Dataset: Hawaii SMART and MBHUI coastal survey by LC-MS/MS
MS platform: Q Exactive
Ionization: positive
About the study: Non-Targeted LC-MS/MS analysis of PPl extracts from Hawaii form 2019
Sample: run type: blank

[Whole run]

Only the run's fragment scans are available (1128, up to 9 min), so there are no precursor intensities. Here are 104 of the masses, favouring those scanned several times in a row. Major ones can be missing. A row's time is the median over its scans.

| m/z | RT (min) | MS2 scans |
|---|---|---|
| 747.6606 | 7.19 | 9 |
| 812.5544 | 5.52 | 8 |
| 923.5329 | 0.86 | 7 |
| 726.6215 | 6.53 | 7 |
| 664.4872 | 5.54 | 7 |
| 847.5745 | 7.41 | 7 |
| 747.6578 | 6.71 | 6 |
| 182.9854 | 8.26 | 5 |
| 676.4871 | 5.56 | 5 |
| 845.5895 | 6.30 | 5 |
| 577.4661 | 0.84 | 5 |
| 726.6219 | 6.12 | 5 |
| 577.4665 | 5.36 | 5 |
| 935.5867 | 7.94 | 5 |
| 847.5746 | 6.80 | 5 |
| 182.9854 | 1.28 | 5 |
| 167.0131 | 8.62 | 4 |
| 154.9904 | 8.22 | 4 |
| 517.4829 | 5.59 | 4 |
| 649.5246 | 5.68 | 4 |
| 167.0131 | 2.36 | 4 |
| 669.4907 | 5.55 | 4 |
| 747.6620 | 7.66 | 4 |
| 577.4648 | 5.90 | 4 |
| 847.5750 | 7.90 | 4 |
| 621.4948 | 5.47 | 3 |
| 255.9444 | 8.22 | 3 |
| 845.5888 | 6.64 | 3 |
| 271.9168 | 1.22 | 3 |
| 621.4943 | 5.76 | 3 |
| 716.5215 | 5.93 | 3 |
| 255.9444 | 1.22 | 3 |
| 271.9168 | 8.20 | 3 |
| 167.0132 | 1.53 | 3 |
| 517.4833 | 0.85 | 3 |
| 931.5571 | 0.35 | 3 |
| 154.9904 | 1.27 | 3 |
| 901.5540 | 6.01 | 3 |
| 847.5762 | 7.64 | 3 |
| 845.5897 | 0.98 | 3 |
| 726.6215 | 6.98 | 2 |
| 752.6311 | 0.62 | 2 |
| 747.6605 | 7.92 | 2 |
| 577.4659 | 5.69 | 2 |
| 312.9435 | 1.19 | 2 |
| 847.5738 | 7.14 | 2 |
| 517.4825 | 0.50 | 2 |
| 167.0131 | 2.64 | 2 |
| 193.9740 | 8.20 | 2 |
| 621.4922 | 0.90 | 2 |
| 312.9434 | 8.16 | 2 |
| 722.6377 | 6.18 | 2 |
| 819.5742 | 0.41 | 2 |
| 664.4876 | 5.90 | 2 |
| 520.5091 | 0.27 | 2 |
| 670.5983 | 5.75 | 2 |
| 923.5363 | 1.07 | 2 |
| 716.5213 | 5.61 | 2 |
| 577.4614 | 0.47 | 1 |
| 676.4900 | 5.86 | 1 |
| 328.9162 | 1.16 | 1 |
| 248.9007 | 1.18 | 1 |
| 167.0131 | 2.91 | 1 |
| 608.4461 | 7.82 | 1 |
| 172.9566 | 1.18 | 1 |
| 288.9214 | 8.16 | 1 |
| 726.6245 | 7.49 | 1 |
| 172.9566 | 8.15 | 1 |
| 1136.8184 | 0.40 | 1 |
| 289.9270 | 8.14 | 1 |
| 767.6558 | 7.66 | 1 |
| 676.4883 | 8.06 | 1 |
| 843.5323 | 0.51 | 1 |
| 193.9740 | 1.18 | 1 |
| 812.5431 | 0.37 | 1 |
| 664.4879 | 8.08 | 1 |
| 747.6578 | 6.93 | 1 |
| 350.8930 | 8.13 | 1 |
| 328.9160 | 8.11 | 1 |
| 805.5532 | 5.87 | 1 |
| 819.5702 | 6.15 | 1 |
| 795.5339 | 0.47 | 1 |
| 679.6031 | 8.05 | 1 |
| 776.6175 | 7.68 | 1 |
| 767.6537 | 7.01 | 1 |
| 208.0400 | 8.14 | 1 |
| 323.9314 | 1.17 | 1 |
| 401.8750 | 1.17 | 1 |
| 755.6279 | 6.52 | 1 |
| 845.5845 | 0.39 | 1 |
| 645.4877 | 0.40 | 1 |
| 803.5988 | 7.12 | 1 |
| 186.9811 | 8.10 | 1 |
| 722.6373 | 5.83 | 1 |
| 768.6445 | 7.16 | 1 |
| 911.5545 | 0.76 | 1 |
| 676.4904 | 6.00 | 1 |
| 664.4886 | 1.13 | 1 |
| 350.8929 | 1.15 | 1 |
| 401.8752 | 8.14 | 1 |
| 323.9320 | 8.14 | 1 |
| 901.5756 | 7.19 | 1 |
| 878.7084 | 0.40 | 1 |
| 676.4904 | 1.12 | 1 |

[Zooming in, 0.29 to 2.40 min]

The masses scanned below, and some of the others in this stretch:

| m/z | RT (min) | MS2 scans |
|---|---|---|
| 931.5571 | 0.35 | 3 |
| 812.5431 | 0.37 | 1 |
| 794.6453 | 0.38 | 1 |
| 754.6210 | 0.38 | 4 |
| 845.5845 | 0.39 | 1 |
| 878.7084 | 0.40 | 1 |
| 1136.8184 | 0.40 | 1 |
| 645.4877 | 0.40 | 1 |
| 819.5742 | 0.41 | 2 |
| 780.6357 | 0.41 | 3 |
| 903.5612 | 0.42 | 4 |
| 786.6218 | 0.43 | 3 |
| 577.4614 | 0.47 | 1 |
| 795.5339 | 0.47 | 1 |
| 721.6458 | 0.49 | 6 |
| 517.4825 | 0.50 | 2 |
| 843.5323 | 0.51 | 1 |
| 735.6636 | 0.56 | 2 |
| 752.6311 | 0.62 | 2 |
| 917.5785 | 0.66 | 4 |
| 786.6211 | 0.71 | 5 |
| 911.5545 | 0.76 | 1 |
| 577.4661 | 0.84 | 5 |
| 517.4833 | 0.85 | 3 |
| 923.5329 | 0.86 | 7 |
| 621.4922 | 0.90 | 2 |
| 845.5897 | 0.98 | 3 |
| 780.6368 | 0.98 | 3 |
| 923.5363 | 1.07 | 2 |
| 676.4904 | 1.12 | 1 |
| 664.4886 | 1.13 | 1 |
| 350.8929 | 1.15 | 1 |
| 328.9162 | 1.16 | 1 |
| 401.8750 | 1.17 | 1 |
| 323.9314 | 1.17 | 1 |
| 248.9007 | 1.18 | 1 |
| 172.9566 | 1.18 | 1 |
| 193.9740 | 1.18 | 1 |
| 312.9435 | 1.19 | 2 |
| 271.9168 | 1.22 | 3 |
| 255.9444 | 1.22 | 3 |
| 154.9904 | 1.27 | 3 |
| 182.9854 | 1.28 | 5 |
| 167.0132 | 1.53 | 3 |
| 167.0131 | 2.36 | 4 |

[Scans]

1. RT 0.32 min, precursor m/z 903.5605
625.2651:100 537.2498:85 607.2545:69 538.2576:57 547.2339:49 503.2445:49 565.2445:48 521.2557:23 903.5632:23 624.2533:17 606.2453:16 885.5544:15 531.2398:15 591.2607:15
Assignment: Ion C55H75N4O7+, likely [M+H]+ of C55H74N4O7; structure open. Estimated probability 0.73. Class: Tetrapyrroles and derivatives.
Annotated peaks:
537.2498: C32H33N4O4+
538.2576: C29H36N3O7+
547.2339: C33H31N4O4+
565.2445: C33H33N4O5+
591.2607: C35H35N4O5+
607.2545: C35H35N4O6+
625.2651: C35H37N4O7+
885.5544: C55H73N4O6+ (loss of H2O)
903.5632: precursor
Ranked candidates for C55H74N4O7 [M+H]+:
C=Cc1c(C)c2cc3nc(c4c5nc(cc6[nH]c(cc1[nH]2)c(C)c6CC)C(C)=C5C(=O)OC4(O)C(=O)OC)C(CCC(=O)OCC=C(C)CCCC(C)CCCC(C)CCCC(C)C)C3C, p=0.43
something else, p=0.57

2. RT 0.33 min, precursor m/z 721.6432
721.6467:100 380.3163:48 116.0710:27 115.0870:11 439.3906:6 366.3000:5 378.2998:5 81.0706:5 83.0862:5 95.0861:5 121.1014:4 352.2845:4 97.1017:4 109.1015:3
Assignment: By mass alone: 121.1014 C9H13+, 116.0710 C5H10NO2+, 115.0870 C5H11N2O+, 109.1015 C8H13+, 97.1017 C7H13+, 95.0861 C7H11+, 83.0862 C6H11+, 81.0706 C6H9+. Candidate ion formulas, none certain: C44H85N2O5+ 0.46.

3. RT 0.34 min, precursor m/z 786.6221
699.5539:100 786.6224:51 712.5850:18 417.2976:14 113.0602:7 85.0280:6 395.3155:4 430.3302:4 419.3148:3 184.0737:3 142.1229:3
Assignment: By mass alone: 113.0602 C6H9O2+, 85.0280 C4H5O2+.

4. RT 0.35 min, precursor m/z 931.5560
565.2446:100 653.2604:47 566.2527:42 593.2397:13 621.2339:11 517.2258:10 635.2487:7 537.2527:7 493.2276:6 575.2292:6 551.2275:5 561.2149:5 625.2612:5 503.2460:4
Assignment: Ion formula probably C56H75N4O8+. Estimated probability 0.54.
Annotated peaks:
493.2276: C35H29N2O+
503.2460: C32H31N4O2+
561.2149: C33H29N4O5+
565.2446: C33H33N4O5+
575.2292: C34H31N4O5+
593.2397: C34H33N4O6+
621.2339: C35H33N4O7+
653.2604: C36H37N4O8+
Ranked candidates for C56H74N4O8 [M+H]+:
C=CC1=C(C)C2=NC1=CC1=NC(=C(CC)C1=CO)C=C1N=C3C(=C1C)C(=O)OC(OC)(C(=O)OC)C3=C1NC(=C2)C(C)C1CCC(=O)OCC=C(C)CCCC(C)CCCC(C)CCCC(C)C, p=0.16
C=CC1=C(C)C2=NC1=CC1=NC(=C(CC)C1=CO)C=C1N=C(C(C(=O)OC)=C1C)C(C(=O)C(=O)OC)=C1NC(=C2)C(C)C1CCC(=O)OCC=C(C)CCCC(C)CCCC(C)CCCC(C)C, p=0.13
something else, p=0.71

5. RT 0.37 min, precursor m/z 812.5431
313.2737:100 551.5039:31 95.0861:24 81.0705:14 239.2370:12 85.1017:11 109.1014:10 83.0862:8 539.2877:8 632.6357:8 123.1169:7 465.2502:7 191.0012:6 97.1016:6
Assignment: By mass alone: 123.1169 C9H15+, 109.1014 C8H13+, 97.1016 C7H13+, 95.0861 C7H11+, 85.1017 C6H13+, 83.0862 C6H11+, 81.0705 C6H9+.

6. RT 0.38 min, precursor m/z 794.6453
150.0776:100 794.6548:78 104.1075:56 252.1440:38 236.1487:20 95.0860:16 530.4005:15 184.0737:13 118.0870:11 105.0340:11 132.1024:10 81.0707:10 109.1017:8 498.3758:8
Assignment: By mass alone: 150.0776 C6H8N5+, 132.1024 C6H14NO2+, 118.0870 C5H12NO2+, 109.1017 C8H13+, 104.1075 C5H14NO+, 95.0860 C7H11+. Often a marker: 104.1075 (choline); isomers are possible.

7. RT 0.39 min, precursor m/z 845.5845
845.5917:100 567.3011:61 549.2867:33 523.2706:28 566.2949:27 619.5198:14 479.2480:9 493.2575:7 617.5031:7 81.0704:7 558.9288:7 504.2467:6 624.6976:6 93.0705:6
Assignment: By mass alone: 93.0705 C7H9+, 81.0704 C6H9+.

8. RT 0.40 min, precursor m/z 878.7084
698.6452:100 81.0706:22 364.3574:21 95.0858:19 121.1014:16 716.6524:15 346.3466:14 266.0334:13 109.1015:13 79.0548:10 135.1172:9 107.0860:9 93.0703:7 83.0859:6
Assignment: A weak lead: HexCer 46:3;O4, C52H97NO10, [M+H-H2O]+. Estimated probability 0.53.
Annotated peaks:
79.0548: C6H7+
81.0706: C6H9+
83.0859: C6H11+
93.0703: C7H9+
95.0858: C7H11+
107.0860: C8H11+
109.1015: C8H13+
121.1014: C9H13+
135.1172: C10H15+
346.3466: C24H44N+
364.3574: C24H46NO+
698.6452: C46H84NO3+

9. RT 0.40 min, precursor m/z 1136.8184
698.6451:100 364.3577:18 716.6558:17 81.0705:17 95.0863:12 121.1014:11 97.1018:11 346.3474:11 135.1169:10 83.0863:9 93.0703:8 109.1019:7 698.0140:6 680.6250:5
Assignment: By mass alone: 135.1169 C10H15+, 121.1014 C9H13+, 109.1019 C8H13+, 97.1018 C7H13+, 95.0863 C7H11+, 93.0703 C7H9+, 83.0863 C6H11+, 81.0705 C6H9+.

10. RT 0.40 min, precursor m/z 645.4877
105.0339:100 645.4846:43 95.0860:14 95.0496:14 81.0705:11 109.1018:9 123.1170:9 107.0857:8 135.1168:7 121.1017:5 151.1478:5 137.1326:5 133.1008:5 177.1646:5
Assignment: Ion formula probably C43H65O4+. Estimated probability 0.83.
Annotated peaks:
81.0705: C6H9+
95.0496: C6H7O+
95.0860: C7H11+
105.0339: C7H5O+
107.0857: C8H11+
109.1018: C8H13+
121.1017: C9H13+
123.1170: C9H15+
133.1008: C10H13+
135.1168: C10H15+
137.1326: C10H17+
151.1478: C11H19+
177.1646: C13H21+
645.4846: precursor

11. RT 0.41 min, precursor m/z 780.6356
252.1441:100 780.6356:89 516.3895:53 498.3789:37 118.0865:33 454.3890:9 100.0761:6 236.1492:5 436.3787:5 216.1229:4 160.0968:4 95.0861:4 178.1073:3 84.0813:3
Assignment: Ion formula probably C46H86NO8+. Estimated probability 0.62.
Annotated peaks:
95.0861: C7H11+
100.0761: C5H10NO+
118.0865: C5H12NO2+
160.0968: C7H14NO3+
216.1229: C10H18NO4+
236.1492: C10H22NO5+
252.1441: C10H22NO6+
436.3787: C27H50NO3+
454.3890: C27H52NO4+
498.3789: C28H52NO6+
516.3895: C28H54NO7+
780.6356: precursor

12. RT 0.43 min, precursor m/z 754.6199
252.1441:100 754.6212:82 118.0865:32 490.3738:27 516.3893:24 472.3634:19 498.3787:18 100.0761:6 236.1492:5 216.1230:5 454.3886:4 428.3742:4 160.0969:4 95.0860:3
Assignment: Candidate ion formulas, none certain: C44H84NO8+ 0.81. Top candidate: [M+H]+ of C44H83NO8. Assuming C44H84NO8+: fragment formulas: 516.3893 C28H54NO7+, 498.3787 C28H52NO6+, 490.3738 C26H52NO7+, 472.3634 C26H50NO6+, 454.3886 C27H52NO4+, 428.3742 C25H50NO4+, 252.1441 C10H22NO6+, 236.1492 C10H22NO5+, 216.1230 C10H18NO4+, 118.0865 C5H12NO2+, 100.0761 C5H10NO+.

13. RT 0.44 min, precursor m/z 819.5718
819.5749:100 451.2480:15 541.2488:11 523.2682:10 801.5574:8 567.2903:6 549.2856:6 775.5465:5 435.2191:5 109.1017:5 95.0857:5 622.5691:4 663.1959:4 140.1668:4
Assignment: By mass alone: 109.1017 C8H13+, 95.0857 C7H11+.

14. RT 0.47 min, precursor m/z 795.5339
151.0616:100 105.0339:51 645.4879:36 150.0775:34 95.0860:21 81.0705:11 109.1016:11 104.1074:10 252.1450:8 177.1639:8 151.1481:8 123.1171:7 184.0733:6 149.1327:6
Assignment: By mass alone: 151.1481 C11H19+, 151.0616 C6H7N4O+, 150.0775 C6H8N5+, 149.1327 C11H17+, 123.1171 C9H15+, 109.1016 C8H13+, 104.1074 C5H14NO+, 95.0860 C7H11+, 81.0705 C6H9+.

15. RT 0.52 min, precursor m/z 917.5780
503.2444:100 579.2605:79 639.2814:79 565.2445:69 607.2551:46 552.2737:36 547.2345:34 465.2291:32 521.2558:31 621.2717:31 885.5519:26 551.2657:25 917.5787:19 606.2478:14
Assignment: Ion formula probably C56H77N4O7+. Estimated probability 0.54.
Annotated peaks:
547.2345: C33H31N4O4+
551.2657: C33H35N4O4+
565.2445: C33H33N4O5+
579.2605: C34H35N4O5+
607.2551: C35H35N4O6+
621.2717: C36H37N4O6+
639.2814: C36H39N4O7+
885.5519: C55H73N4O6+ (loss of CH4O)
917.5787: precursor
Ranked candidates for C56H76N4O7 [M+H]+:
C=Cc1c(C)c2cc3nc(c4c5nc(cc6[nH]c(cc1[nH]2)c(C)c6CC)C(C)=C5C(=O)OC4(OC)C(=O)OC)C(CCC(=O)OCC=C(C)CCCC(C)CCCC(C)CCCC(C)C)C3C, p=0.14
C=Cc1c2[nH]c(c1C)C=C1N=C(C(=C(O)C(=O)OC)C3=NC(=CC4=NC(=C2)C(C)=C4CC)C(C)=C3C(=O)OC)C(CCC(=O)OCC=C(C)CCCC(C)CCCC(C)CCCC(C)C)C1C, p=0.04
something else, p=0.82

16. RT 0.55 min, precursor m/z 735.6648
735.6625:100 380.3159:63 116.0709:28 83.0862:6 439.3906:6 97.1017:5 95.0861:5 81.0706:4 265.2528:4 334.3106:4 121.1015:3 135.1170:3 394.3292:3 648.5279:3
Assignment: By mass alone: 135.1170 C10H15+, 121.1015 C9H13+, 116.0709 C5H10NO2+, 97.1017 C7H13+, 95.0861 C7H11+, 83.0862 C6H11+, 81.0706 C6H9+.

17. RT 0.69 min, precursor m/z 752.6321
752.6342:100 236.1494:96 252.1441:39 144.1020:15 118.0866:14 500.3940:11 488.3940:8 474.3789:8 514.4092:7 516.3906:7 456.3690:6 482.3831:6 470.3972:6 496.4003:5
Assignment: By mass alone: 144.1020 C7H14NO2+, 118.0866 C5H12NO2+.

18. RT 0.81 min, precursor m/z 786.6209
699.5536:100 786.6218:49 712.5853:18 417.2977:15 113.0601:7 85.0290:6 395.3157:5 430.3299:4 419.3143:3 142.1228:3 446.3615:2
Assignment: By mass alone: 113.0601 C6H9O2+, 85.0290 C4H5O2+.

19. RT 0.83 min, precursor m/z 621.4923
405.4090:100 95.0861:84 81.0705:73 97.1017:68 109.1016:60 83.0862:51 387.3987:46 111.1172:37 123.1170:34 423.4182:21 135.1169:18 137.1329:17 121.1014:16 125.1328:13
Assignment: Ion formula C34H69O9+; adduct and structure open. Estimated probability 0.99. Class: Fatty Acyls.
Annotated peaks:
81.0705: C6H9+
83.0862: C6H11+
95.0861: C7H11+
97.1017: C7H13+
109.1016: C8H13+
111.1172: C8H15+
121.1014: C9H13+
123.1170: C9H15+
125.1328: C9H17+
135.1169: C10H15+
137.1329: C10H17+

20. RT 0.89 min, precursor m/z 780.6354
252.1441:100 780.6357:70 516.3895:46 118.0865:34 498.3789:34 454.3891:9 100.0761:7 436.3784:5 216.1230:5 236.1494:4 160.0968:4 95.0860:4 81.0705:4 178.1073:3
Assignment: Ion formula probably C46H86NO8+. Estimated probability 0.62.
Annotated peaks:
100.0761: C5H10NO+
118.0865: C5H12NO2+
160.0968: C7H14NO3+
216.1230: C10H18NO4+
236.1494: C10H22NO5+
252.1441: C10H22NO6+
436.3784: C27H50NO3+
454.3891: C27H52NO4+
498.3789: C28H52NO6+
516.3895: C28H54NO7+
780.6357: precursor

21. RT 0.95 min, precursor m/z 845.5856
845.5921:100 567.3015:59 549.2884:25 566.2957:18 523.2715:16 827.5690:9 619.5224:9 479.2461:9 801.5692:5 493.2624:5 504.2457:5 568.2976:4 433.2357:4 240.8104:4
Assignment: Unknown.

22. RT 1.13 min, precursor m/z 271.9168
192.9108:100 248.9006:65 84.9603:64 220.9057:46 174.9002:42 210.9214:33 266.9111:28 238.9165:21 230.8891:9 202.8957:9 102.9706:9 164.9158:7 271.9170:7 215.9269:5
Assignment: Reads as inorganic or metal-containing ion. Estimated probability 0.80.

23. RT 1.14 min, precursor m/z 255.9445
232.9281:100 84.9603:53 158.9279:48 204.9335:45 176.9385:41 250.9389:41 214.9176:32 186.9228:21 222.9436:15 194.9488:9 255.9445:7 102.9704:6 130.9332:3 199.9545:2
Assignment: Reads as inorganic or metal-containing ion. Estimated probability 0.80.

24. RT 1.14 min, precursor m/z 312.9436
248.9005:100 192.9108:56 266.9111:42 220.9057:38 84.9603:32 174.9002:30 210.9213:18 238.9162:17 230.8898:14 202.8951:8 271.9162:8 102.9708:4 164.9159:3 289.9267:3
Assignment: Reads as inorganic or metal-containing ion. Estimated probability 0.80.

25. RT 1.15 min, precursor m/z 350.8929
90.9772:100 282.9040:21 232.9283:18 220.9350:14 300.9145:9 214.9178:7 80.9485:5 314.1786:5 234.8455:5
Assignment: Reads as inorganic or metal-containing ion. Estimated probability 0.80.

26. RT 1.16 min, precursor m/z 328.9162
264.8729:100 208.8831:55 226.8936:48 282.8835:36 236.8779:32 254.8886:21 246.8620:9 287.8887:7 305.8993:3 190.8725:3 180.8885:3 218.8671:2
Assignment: Reads as inorganic or metal-containing ion. Estimated probability 0.80.

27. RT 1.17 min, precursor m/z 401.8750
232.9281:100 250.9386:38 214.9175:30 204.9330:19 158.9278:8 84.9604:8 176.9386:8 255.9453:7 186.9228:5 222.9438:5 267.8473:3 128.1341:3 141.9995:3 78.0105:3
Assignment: Reads as inorganic or metal-containing ion. Estimated probability 0.80.

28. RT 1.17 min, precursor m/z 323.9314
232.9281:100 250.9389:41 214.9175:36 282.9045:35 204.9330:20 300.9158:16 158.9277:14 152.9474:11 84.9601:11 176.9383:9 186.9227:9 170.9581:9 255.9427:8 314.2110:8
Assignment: Reads as inorganic or metal-containing ion. Estimated probability 0.80.

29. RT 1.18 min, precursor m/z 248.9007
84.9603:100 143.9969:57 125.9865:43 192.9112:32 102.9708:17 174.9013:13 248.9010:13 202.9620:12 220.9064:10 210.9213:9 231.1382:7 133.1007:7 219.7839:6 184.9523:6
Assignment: Reads as inorganic or metal-containing ion. Estimated probability 0.80.

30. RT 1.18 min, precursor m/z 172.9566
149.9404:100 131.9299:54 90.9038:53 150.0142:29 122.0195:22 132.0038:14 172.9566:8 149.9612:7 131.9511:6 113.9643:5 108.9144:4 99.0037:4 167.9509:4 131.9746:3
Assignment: Reads as inorganic or metal-containing ion. Estimated probability 0.80.

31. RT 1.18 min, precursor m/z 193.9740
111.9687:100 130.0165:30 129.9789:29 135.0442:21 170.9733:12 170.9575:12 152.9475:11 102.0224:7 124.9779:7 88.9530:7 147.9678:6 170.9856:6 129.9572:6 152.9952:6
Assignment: Reads as inorganic or metal-containing ion. Estimated probability 0.80.

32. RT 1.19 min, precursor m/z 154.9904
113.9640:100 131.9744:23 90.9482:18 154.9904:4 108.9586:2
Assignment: Reads as inorganic or metal-containing ion. Estimated probability 0.65.

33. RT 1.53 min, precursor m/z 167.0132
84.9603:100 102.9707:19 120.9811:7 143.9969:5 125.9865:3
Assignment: Reads as inorganic or metal-containing ion. Estimated probability 0.80.

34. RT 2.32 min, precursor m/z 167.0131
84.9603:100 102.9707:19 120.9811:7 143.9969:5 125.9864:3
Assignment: Reads as inorganic or metal-containing ion. Estimated probability 0.80.

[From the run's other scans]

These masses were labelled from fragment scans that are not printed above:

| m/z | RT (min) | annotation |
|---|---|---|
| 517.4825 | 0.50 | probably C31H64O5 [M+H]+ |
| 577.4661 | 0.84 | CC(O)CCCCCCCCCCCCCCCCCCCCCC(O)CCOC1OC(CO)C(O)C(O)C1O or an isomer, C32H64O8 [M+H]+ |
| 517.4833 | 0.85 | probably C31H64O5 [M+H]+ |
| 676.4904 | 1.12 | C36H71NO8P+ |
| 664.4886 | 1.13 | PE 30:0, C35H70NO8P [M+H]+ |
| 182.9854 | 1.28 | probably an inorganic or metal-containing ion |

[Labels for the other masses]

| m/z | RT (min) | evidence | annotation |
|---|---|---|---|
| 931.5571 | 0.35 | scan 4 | tentatively C56H75N4O8+ |
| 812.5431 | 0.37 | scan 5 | unknown |
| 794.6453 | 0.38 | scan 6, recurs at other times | unknown (perhaps background, or a peak's tail) |
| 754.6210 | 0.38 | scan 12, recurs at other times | unknown (perhaps background, or a peak's tail) |
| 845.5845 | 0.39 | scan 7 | unknown |
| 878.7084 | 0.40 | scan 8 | tentatively HexCer 46:3;O4, C52H97NO10 [M+H-H2O]+ |
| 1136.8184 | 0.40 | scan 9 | unknown |
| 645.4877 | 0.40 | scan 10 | tentatively C43H65O4+ |
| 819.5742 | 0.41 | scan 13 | unknown |
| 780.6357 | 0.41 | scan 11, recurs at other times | tentatively C46H86NO8+ (perhaps background, or a peak's tail) |
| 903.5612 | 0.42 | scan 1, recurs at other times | probably C55H74N4O7 [M+H]+ (perhaps background, or a peak's tail) |
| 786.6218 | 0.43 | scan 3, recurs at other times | unknown (perhaps background, or a peak's tail) |
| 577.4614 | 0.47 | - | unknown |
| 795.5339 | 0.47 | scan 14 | unknown |
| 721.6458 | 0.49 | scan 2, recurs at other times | unknown (perhaps background, or a peak's tail) |
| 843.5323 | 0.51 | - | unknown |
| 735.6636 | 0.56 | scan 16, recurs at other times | unknown (perhaps background, or a peak's tail) |
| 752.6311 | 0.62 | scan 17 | unknown |
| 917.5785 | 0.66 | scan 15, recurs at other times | tentatively C56H77N4O7+ (perhaps background, or a peak's tail) |
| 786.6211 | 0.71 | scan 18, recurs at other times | unknown (perhaps background, or a peak's tail) |
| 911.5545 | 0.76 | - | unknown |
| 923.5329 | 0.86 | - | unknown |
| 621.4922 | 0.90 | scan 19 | C34H69O9+ |
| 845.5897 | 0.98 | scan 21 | unknown |
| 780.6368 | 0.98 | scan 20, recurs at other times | tentatively C46H86NO8+ (perhaps background, or a peak's tail) |
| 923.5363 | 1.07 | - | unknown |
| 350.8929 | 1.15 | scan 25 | probably an inorganic or metal-containing ion |
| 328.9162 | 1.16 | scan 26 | probably an inorganic or metal-containing ion |
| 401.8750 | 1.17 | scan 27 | probably an inorganic or metal-containing ion |
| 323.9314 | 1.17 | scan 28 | probably an inorganic or metal-containing ion |
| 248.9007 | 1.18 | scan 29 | probably an inorganic or metal-containing ion |
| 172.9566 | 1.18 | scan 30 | probably an inorganic or metal-containing ion |
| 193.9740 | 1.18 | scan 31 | probably an inorganic or metal-containing ion |
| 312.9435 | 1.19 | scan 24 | probably an inorganic or metal-containing ion |
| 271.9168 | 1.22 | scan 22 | probably an inorganic or metal-containing ion |
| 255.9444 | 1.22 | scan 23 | probably an inorganic or metal-containing ion |
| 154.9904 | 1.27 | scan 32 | probably an inorganic or metal-containing ion |
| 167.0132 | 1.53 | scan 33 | probably an inorganic or metal-containing ion |
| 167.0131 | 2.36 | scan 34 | probably an inorganic or metal-containing ion |